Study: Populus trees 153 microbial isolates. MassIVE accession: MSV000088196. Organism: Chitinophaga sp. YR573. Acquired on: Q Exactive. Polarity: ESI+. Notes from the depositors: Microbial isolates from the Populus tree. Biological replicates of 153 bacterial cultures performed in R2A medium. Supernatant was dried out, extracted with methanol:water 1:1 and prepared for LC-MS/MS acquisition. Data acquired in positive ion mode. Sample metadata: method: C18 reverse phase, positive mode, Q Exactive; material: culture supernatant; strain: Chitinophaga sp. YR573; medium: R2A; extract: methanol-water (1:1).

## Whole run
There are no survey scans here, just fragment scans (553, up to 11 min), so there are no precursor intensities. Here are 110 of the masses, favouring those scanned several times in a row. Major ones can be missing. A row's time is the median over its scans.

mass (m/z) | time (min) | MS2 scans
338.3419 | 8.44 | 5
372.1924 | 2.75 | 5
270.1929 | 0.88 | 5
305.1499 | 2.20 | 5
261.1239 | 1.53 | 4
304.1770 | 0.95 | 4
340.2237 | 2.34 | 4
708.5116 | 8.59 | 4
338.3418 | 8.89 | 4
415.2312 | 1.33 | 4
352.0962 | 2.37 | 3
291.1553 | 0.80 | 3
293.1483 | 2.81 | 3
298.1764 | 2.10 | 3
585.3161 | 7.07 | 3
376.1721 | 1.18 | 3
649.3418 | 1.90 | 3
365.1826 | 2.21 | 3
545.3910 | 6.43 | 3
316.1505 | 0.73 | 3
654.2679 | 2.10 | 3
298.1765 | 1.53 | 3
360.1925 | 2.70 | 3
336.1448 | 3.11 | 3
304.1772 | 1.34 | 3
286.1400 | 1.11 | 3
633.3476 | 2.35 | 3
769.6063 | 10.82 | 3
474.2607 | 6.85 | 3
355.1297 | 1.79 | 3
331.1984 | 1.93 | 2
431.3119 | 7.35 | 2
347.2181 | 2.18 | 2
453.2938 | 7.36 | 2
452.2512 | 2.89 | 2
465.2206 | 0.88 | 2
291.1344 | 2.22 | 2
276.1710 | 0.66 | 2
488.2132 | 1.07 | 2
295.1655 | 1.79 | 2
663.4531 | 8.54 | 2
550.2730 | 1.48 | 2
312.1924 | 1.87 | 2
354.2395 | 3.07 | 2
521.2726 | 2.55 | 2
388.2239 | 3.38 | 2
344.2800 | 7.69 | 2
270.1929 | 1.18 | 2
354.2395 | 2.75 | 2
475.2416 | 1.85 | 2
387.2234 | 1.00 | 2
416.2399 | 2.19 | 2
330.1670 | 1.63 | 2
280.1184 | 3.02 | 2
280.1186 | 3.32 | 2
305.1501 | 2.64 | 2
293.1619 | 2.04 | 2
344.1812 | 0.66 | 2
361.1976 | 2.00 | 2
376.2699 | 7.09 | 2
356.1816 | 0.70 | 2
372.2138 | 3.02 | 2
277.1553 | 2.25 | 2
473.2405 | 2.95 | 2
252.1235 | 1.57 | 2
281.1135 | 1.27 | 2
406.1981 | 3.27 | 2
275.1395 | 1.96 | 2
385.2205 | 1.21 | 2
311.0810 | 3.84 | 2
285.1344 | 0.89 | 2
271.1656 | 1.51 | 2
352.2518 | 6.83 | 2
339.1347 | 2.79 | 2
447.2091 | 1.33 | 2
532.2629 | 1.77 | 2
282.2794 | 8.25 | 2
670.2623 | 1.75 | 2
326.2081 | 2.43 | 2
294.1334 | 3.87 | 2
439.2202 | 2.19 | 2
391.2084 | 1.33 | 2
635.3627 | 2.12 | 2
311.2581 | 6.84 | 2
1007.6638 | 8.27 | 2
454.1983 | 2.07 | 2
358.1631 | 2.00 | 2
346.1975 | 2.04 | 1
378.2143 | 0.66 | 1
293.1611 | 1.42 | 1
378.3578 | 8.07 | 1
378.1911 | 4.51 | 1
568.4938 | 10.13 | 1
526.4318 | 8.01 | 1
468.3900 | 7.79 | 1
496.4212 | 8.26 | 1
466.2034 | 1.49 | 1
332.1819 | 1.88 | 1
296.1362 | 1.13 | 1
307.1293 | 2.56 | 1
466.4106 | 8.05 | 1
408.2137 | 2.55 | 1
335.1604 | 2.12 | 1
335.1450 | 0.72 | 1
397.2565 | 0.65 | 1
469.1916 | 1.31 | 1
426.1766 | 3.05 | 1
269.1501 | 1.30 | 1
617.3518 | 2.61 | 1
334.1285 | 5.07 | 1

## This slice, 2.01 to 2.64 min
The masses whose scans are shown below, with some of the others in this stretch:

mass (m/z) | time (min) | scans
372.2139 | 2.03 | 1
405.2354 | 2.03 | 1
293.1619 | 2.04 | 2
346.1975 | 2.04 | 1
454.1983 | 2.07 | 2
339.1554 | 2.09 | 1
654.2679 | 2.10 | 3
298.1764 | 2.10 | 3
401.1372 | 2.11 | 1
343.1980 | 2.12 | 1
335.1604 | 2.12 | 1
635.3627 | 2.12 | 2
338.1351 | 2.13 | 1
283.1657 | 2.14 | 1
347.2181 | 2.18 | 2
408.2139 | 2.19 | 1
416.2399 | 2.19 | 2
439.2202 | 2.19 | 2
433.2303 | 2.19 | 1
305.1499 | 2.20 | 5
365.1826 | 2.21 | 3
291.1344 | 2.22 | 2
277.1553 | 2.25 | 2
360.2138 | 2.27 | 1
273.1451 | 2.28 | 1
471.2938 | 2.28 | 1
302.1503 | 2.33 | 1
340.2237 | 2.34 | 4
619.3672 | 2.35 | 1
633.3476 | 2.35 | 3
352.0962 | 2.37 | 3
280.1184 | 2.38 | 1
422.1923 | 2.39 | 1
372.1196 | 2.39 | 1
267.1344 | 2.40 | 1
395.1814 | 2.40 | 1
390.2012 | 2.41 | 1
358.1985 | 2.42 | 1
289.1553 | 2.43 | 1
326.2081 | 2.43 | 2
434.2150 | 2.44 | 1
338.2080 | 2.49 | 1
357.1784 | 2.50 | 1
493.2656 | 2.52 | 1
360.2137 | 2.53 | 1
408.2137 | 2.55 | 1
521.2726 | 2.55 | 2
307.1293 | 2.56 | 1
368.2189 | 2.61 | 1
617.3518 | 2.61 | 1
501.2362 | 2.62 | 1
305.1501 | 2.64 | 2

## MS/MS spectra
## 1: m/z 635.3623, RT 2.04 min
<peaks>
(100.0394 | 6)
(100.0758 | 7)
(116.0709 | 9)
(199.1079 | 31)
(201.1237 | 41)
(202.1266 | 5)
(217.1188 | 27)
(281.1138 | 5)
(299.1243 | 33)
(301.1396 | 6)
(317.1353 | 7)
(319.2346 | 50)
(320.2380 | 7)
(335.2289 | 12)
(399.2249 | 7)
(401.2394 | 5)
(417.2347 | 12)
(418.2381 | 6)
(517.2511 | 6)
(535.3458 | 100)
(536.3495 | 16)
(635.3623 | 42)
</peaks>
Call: Likely formula C27H50N6O11 ([M+H]+, ion C27H51N6O11+).
Peak formulas, by exact mass:
100.0394 C4H6NO2+
100.0758 C5H10NO+
116.0709 C5H10NO2+
199.1079 C9H15N2O3+
201.1237 C9H17N2O3+
217.1188 C9H17N2O4+
281.1138 C13H17N2O5+
299.1243 C13H19N2O6+
301.1396 C13H21N2O6+
319.2346 C14H31N4O4+
335.2289 C14H31N4O5+
399.2249 C18H31N4O6+
517.2511 C22H37N4O10+
535.3458 C23H47N6O8+
635.3623 C27H51N6O11+ (precursor)

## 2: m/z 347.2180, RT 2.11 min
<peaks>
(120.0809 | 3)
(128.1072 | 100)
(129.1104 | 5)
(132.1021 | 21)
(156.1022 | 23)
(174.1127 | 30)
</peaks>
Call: Composition C16H31N2O6+; not identified further. Likely class: Carboxylic acids and derivatives.
Peak formulas, by exact mass:
128.1072 C7H14NO+
132.1021 C6H14NO2+
156.1022 C8H14NO2+
174.1127 C8H16NO3+

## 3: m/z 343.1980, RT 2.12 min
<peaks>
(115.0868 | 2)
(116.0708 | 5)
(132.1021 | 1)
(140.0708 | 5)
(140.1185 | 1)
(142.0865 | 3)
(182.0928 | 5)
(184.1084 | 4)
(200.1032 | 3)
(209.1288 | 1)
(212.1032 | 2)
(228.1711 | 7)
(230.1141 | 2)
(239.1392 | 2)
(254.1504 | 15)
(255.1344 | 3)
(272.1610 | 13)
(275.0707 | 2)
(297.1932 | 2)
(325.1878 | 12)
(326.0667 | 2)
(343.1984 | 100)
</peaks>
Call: Best ion formula, uncertain: C15H27N4O5+.
Peak formulas, by exact mass:
115.0868 C5H11N2O+
116.0708 C5H10NO2+
132.1021 C6H14NO2+
140.0708 C7H10NO2+
140.1185 C7H14N3+
142.0865 C7H12NO2+
182.0928 C8H12N3O2+
184.1084 C8H14N3O2+
200.1032 C8H14N3O3+
209.1288 C11H17N2O2+
212.1032 C9H14N3O3+
228.1711 C11H22N3O2+
230.1141 C9H16N3O4+
239.1392 C12H19N2O3+
254.1504 C12H20N3O3+
255.1344 C12H19N2O4+
272.1610 C12H22N3O4+
297.1932 C14H25N4O3+
325.1878 C15H25N4O4+
343.1984 C15H27N4O5+ (precursor)

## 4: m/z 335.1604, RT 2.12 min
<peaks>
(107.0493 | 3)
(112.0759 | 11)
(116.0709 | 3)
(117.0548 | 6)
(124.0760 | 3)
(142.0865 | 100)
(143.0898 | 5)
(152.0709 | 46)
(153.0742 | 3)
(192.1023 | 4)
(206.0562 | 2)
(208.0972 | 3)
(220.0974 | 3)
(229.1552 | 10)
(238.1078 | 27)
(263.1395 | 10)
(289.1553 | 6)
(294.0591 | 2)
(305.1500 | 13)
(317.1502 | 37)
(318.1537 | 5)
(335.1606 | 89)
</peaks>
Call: Likely formula C17H22N2O5 ([M+H]+, ion C17H23N2O5+). Likely class: Carboxylic acids and derivatives.
Peak formulas, by exact mass:
112.0759 C6H10NO+
117.0548 C5H9O3+
142.0865 C7H12NO2+
152.0709 C8H10NO2+
192.1023 C11H14NO2+
238.1078 C12H16NO4+
263.1395 C14H19N2O3+
289.1553 C16H21N2O3+
305.1500 C16H21N2O4+
317.1502 C17H21N2O4+
335.1606 C17H23N2O5+ (precursor)

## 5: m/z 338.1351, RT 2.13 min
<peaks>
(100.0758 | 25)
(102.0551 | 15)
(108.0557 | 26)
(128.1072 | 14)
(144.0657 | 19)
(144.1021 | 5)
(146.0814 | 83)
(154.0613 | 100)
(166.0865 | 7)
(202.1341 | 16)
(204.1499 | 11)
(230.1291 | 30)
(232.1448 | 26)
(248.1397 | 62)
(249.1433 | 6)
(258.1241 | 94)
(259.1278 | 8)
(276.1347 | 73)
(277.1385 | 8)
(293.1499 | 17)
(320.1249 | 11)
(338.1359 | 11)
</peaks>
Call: Best ion formula, uncertain: C15H20N3O6+.
Peak formulas, by exact mass:
100.0758 C5H10NO+
102.0551 C4H8NO2+
108.0557 C5H6N3+
128.1072 C7H14NO+
144.0657 C6H10NO3+
144.1021 C7H14NO2+
146.0814 C6H12NO3+
154.0613 C6H8N3O2+
166.0865 C9H12NO2+
202.1341 C12H16N3+
204.1499 C12H18N3+
230.1291 C13H16N3O+
232.1448 C13H18N3O+
248.1397 C13H18N3O2+
258.1241 C14H16N3O2+
276.1347 C14H18N3O3+
320.1249 C15H18N3O5+
338.1359 C15H20N3O6+ (precursor)

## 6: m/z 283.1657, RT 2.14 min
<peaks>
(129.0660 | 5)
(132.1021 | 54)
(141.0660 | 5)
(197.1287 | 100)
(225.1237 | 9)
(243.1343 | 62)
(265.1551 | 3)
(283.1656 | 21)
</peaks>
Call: Best ion formula, uncertain: C14H23N2O4+.
Peak formulas, by exact mass:
129.0660 C5H9N2O2+
132.1021 C6H14NO2+
141.0660 C6H9N2O2+
197.1287 C10H17N2O2+
225.1237 C11H17N2O3+
243.1343 C11H19N2O4+
283.1656 C14H23N2O4+ (precursor)

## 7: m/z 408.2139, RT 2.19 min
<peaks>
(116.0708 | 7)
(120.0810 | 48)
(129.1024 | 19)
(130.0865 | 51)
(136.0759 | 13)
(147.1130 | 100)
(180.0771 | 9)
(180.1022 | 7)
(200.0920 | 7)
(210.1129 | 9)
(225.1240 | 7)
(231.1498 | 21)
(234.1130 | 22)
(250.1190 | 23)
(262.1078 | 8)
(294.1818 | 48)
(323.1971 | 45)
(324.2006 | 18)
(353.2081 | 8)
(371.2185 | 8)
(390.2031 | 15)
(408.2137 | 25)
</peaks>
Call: Likely formula C20H29N3O6 ([M+H]+, ion C20H30N3O6+).
Peak formulas, by exact mass:
116.0708 C5H10NO2+
129.1024 C6H13N2O+
130.0865 C6H12NO2+
136.0759 C8H10NO+
147.1130 C6H15N2O2+
180.0771 C8H10N3O2+
180.1022 C10H14NO2+
200.0920 C9H14NO4+
210.1129 C11H16NO3+
225.1240 C11H17N2O3+
231.1498 C14H19N2O+
234.1130 C13H16NO3+
250.1190 C12H16N3O3+
262.1078 C14H16NO4+
294.1818 C15H24N3O3+
323.1971 C17H27N2O4+
353.2081 C18H29N2O5+
390.2031 C20H28N3O5+
408.2137 C20H30N3O6+ (precursor)

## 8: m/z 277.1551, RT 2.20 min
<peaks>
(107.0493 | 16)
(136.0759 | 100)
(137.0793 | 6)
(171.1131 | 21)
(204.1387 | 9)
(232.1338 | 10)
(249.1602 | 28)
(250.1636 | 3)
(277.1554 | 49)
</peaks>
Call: Composition C15H21N2O3+; not identified further. Likely class: Carboxylic acids and derivatives.
Peak formulas, by exact mass:
107.0493 C7H7O+
136.0759 C8H10NO+
171.1131 C8H15N2O2+
204.1387 C13H18NO+
232.1338 C14H18NO2+
249.1602 C14H21N2O2+
277.1554 C15H21N2O3+ (precursor)

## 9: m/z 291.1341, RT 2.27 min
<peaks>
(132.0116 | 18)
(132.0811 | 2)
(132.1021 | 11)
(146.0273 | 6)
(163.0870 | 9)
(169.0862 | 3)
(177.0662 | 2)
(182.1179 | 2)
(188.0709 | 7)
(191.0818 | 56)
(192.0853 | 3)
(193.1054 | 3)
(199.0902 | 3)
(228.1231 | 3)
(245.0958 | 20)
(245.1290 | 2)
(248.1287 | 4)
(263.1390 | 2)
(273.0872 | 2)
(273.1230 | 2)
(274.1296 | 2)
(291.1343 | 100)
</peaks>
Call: Likely formula C15H18N2O4 ([M+H]+, ion C15H19N2O4+).
Peak formulas, by exact mass:
132.1021 C6H14NO2+
163.0870 C9H11N2O+
169.0862 C9H13O3+
188.0709 C11H10NO2+
191.0818 C10H11N2O2+
245.1290 C14H17N2O2+
248.1287 C14H18NO3+
291.1343 C15H19N2O4+ (precursor)

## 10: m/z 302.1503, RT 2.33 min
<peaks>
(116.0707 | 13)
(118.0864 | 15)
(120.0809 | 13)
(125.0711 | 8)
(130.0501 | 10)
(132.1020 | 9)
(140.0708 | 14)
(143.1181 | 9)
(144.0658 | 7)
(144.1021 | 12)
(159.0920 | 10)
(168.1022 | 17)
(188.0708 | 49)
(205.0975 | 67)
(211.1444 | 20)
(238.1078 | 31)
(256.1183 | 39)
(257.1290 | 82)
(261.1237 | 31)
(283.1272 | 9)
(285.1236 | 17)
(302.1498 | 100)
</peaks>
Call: Composition C16H20N3O3+; not identified further.
Peak formulas, by exact mass:
116.0707 C5H10NO2+
118.0864 C5H12NO2+
125.0711 C6H9N2O+
130.0501 C5H8NO3+
132.1020 C6H14NO2+
140.0708 C7H10NO2+
143.1181 C7H15N2O+
144.0658 C6H10NO3+
144.1021 C7H14NO2+
159.0920 C10H11N2+
168.1022 C9H14NO2+
188.0708 C11H10NO2+
205.0975 C11H13N2O2+
257.1290 C15H17N2O2+
261.1237 C14H17N2O3+
285.1236 C16H17N2O3+
302.1498 C16H20N3O3+ (precursor)

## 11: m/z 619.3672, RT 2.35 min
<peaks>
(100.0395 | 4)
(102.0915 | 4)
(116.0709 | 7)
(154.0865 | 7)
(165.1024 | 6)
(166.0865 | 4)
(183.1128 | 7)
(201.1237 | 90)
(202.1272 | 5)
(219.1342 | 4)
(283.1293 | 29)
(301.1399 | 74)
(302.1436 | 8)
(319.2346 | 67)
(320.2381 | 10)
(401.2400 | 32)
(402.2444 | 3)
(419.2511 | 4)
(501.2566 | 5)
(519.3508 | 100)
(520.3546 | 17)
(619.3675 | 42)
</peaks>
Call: Tentative: Desferrioxamine G1 (C27H50N6O10, [M+H]+), NCCCCCN(O)C(=O)CCC(=O)NCCCCCN(O)C(=O)CCC(=O)NCCCCCN(O)C(=O)CCC(=O)O, or a close isomer. (Lipids and lipid-like molecules / Fatty Acyls).
Peak formulas, by exact mass:
201.1237 C9H17N2O3+
301.1399 C13H21N2O6+
319.2346 C14H31N4O4+
519.3508 C23H47N6O7+
619.3675 C27H51N6O10+ (precursor)

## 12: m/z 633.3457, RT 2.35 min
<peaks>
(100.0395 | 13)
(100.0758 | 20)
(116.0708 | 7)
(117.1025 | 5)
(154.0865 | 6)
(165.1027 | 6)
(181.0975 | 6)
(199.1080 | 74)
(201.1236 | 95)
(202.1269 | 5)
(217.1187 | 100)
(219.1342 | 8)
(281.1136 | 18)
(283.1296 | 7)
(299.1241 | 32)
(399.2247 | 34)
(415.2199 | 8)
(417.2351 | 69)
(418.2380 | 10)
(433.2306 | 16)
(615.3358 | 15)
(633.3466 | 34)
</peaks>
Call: Likely formula C27H48N6O11 ([M+H]+, ion C27H49N6O11+). Likely class: Macrolactams.
Peak formulas, by exact mass:
100.0395 C4H6NO2+
100.0758 C5H10NO+
116.0708 C5H10NO2+
117.1025 C5H13N2O+
154.0865 C8H12NO2+
165.1027 C9H13N2O+
181.0975 C9H13N2O2+
199.1080 C9H15N2O3+
201.1236 C9H17N2O3+
217.1187 C9H17N2O4+
219.1342 C9H19N2O4+
281.1136 C13H17N2O5+
299.1241 C13H19N2O6+
415.2199 C18H31N4O7+
433.2306 C18H33N4O8+
615.3358 C27H47N6O10+
633.3466 C27H49N6O11+ (precursor)

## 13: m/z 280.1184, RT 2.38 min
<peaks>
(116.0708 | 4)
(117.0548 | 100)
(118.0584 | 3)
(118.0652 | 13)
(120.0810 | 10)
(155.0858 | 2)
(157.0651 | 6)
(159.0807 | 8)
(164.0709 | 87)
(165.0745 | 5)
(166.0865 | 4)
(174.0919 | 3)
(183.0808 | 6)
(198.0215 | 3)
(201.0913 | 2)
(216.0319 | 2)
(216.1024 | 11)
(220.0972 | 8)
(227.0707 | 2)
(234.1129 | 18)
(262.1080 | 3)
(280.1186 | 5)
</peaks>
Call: Composition C14H18NO5+; not identified further.
Peak formulas, by exact mass:
116.0708 C5H10NO2+
117.0548 C5H9O3+
118.0652 C8H8N+
157.0651 C11H9O+
159.0807 C11H11O+
164.0709 C9H10NO2+
183.0808 C13H11O+
216.1024 C13H14NO2+
220.0972 C12H14NO3+
234.1129 C13H16NO3+
280.1186 C14H18NO5+ (precursor)

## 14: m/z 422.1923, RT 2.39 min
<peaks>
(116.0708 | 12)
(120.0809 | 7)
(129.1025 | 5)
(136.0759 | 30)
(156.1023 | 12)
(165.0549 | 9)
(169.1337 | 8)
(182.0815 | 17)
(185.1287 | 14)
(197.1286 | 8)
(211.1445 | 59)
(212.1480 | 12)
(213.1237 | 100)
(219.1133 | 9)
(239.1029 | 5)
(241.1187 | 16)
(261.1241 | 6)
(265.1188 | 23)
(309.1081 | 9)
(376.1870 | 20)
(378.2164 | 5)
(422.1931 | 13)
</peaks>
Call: Likely formula C20H27N3O7 ([M+H]+, ion C20H28N3O7+).
Peak formulas, by exact mass:
116.0708 C5H10NO2+
129.1025 C6H13N2O+
136.0759 C8H10NO+
156.1023 C8H14NO2+
165.0549 C9H9O3+
169.1337 C9H17N2O+
182.0815 C9H12NO3+
185.1287 C9H17N2O2+
197.1286 C10H17N2O2+
211.1445 C11H19N2O2+
213.1237 C10H17N2O3+
219.1133 C12H15N2O2+
239.1029 C11H15N2O4+
241.1187 C11H17N2O4+
261.1241 C14H17N2O3+
265.1188 C13H17N2O4+
309.1081 C14H17N2O6+
376.1870 C19H26N3O5+
422.1931 C20H28N3O7+ (precursor)

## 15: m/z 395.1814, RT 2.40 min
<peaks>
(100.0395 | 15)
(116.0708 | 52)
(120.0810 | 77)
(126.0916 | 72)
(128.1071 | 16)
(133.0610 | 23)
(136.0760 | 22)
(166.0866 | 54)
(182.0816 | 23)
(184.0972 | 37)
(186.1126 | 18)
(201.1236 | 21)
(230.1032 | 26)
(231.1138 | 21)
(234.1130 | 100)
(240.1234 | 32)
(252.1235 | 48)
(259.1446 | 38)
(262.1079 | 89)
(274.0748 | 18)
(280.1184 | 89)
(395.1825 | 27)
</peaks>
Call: Likely formula C19H26N2O7 ([M+H]+, ion C19H27N2O7+). Likely class: Carboxylic acids and derivatives.
Peak formulas, by exact mass:
100.0395 C4H6NO2+
116.0708 C5H10NO2+
126.0916 C7H12NO+
128.1071 C7H14NO+
133.0610 C4H9N2O3+
136.0760 C8H10NO+
166.0866 C9H12NO2+
182.0816 C9H12NO3+
184.0972 C9H14NO3+
186.1126 C9H16NO3+
201.1236 C9H17N2O3+
230.1032 C10H16NO5+
231.1138 C13H15N2O2+
234.1130 C13H16NO3+
240.1234 C12H18NO4+
252.1235 C13H18NO4+
259.1446 C15H19N2O2+
262.1079 C14H16NO4+
280.1184 C14H18NO5+
395.1825 C19H27N2O7+ (precursor)

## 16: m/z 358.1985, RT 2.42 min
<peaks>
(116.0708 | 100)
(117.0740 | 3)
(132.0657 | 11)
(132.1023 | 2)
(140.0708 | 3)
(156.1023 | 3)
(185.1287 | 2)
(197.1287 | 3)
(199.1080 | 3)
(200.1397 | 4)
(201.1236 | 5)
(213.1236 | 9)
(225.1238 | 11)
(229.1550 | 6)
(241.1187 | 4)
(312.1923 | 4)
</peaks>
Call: Likely formula C16H27N3O6 ([M+H]+, ion C16H28N3O6+). Likely class: Carboxylic acids and derivatives.
Peak formulas, by exact mass:
116.0708 C5H10NO2+
132.0657 C5H10NO3+
201.1236 C9H17N2O3+
213.1236 C10H17N2O3+
225.1238 C11H17N2O3+
229.1550 C11H21N2O3+
241.1187 C11H17N2O4+
312.1923 C15H26N3O4+

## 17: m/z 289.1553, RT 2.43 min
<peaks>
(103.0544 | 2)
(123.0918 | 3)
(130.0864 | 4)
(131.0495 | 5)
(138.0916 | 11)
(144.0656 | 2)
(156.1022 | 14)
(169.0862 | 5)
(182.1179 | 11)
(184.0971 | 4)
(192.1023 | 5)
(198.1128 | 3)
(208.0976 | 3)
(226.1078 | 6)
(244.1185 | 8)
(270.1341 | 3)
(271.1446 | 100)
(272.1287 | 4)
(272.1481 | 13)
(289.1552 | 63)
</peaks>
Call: Likely formula C16H20N2O3 ([M+H]+, ion C16H21N2O3+).
Peak formulas, by exact mass:
131.0495 C9H7O+
138.0916 C8H12NO+
156.1022 C8H14NO2+
169.0862 C9H13O3+
182.1179 C10H16NO2+
184.0971 C9H14NO3+
192.1023 C11H14NO2+
271.1446 C16H19N2O2+
289.1552 C16H21N2O3+ (precursor)

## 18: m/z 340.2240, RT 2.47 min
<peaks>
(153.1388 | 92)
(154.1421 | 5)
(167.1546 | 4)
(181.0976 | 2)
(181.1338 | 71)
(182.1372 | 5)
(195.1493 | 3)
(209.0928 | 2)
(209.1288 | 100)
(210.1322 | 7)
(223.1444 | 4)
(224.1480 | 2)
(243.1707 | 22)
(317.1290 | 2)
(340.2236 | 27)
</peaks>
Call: Likely formula C17H29N3O4 ([M+H]+, ion C17H30N3O4+).
Peak formulas, by exact mass:
153.1388 C9H17N2+
167.1546 C10H19N2+
181.1338 C10H17N2O+
209.1288 C11H17N2O2+
243.1707 C12H23N2O3+
340.2236 C17H30N3O4+ (precursor)

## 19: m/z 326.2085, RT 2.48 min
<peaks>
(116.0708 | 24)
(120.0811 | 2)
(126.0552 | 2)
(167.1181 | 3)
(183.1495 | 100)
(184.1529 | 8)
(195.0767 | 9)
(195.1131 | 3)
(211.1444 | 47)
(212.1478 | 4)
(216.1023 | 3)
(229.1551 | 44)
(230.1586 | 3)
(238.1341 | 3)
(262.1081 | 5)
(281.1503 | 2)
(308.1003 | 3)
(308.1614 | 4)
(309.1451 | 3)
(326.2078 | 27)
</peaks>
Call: Likely formula C16H27N3O4 ([M+H]+, ion C16H28N3O4+).
Ranked candidates for C16H27N3O4 [M+H]+:
Pro-Ile-Pro, CCC(C)C(NC(=O)C1CCCN1)C(=O)N1CCCC1C(=O)O (47%)
Pro-Leu-Pro, CC(C)CC(NC(=O)C1CCCN1)C(=O)N1CCCC1C(=O)O (14%)
other (39%)
Peak formulas, by exact mass:
116.0708 C5H10NO2+
183.1495 C10H19N2O+
195.0767 C9H11N2O3+
211.1444 C11H19N2O2+
229.1551 C11H21N2O3+
326.2078 C16H28N3O4+ (precursor)

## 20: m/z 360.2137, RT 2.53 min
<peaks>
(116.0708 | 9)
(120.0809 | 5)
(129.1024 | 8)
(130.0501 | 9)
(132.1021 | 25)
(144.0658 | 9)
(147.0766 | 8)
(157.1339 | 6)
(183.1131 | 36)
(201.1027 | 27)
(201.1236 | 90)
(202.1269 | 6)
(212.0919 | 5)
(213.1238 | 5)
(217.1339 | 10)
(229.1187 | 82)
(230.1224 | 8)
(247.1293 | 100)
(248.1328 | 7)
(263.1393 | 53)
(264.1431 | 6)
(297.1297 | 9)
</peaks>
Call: Likely formula C16H29N3O6 ([M+H]+, ion C16H30N3O6+).
Peak formulas, by exact mass:
116.0708 C5H10NO2+
129.1024 C6H13N2O+
130.0501 C5H8NO3+
132.1021 C6H14NO2+
144.0658 C6H10NO3+
147.0766 C5H11N2O3+
157.1339 C8H17N2O+
183.1131 C9H15N2O2+
201.1236 C9H17N2O3+
212.0919 C10H14NO4+
213.1238 C10H17N2O3+
217.1339 C13H17N2O+
229.1187 C10H17N2O4+
247.1293 C10H19N2O5+
263.1393 C14H19N2O3+

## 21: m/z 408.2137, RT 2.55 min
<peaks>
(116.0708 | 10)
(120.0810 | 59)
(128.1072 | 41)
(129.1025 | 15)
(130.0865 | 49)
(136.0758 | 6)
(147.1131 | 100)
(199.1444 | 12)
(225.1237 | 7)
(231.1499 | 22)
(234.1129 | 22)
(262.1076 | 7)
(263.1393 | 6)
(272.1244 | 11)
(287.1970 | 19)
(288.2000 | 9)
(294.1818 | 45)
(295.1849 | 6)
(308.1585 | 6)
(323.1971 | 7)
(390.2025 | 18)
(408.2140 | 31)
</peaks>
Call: Likely formula C20H29N3O6 ([M+H]+, ion C20H30N3O6+).
Peak formulas, by exact mass:
116.0708 C5H10NO2+
128.1072 C7H14NO+
129.1025 C6H13N2O+
130.0865 C6H12NO2+
136.0758 C8H10NO+
147.1131 C6H15N2O2+
199.1444 C10H19N2O2+
225.1237 C11H17N2O3+
231.1499 C14H19N2O+
234.1129 C13H16NO3+
262.1076 C14H16NO4+
263.1393 C14H19N2O3+
272.1244 C11H18N3O5+
287.1970 C14H27N2O4+
294.1818 C15H24N3O3+
323.1971 C17H27N2O4+
390.2025 C20H28N3O5+
408.2140 C20H30N3O6+ (precursor)

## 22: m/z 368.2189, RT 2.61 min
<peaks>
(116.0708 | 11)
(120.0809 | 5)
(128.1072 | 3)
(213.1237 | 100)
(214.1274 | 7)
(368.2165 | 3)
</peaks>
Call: Likely formula C18H29N3O5 ([M+H]+, ion C18H30N3O5+). Likely class: Polypeptides.
Peak formulas, by exact mass:
116.0708 C5H10NO2+
213.1237 C10H17N2O3+
368.2165 C18H30N3O5+ (precursor)

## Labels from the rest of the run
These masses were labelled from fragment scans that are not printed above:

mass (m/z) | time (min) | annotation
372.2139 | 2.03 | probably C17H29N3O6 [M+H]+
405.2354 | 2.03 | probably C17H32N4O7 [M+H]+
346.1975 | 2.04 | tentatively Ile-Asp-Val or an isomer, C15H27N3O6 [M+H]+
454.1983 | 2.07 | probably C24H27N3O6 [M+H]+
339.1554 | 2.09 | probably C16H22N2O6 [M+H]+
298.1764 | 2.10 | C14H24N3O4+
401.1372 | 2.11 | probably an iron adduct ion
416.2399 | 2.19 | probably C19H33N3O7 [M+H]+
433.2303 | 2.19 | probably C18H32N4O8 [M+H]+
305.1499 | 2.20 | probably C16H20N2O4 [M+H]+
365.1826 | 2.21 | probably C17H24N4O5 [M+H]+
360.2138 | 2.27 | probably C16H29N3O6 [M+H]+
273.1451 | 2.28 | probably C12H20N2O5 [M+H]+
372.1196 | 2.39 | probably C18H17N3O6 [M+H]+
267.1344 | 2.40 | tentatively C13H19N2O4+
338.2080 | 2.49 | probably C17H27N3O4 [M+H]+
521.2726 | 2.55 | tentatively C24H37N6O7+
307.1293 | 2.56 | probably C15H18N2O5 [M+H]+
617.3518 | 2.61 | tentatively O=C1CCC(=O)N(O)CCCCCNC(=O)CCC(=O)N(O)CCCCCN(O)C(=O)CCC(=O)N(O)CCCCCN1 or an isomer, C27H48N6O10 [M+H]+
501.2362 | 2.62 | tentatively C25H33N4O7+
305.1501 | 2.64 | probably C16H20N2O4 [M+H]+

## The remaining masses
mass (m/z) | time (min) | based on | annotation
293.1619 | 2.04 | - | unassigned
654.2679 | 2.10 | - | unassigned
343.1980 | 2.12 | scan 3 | tentatively C15H27N4O5+
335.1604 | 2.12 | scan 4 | probably C17H22N2O5 [M+H]+
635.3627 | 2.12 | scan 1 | probably C27H50N6O11 [M+H]+
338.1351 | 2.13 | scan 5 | tentatively C15H20N3O6+
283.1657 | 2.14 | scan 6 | tentatively C14H23N2O4+
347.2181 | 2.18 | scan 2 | C16H31N2O6+
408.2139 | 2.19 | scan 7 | probably C20H29N3O6 [M+H]+
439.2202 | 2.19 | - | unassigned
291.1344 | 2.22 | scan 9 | probably C15H18N2O4 [M+H]+
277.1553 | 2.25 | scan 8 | C15H21N2O3+
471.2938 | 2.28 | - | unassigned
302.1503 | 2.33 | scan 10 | C16H20N3O3+
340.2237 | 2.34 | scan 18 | probably C17H29N3O4 [M+H]+
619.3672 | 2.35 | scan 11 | tentatively Desferrioxamine G1 or an isomer, C27H50N6O10 [M+H]+
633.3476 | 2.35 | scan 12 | probably C27H48N6O11 [M+H]+
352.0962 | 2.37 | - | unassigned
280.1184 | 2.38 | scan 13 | C14H18NO5+
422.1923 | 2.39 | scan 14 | probably C20H27N3O7 [M+H]+
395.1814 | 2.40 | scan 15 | probably C19H26N2O7 [M+H]+
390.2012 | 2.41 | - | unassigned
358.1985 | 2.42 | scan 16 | probably C16H27N3O6 [M+H]+
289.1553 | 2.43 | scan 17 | probably C16H20N2O3 [M+H]+
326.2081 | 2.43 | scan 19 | probably C16H27N3O4 [M+H]+
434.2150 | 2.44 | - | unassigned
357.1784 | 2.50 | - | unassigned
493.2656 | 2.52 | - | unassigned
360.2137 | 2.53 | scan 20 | probably C16H29N3O6 [M+H]+
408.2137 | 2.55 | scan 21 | probably C20H29N3O6 [M+H]+
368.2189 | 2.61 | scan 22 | probably C18H29N3O5 [M+H]+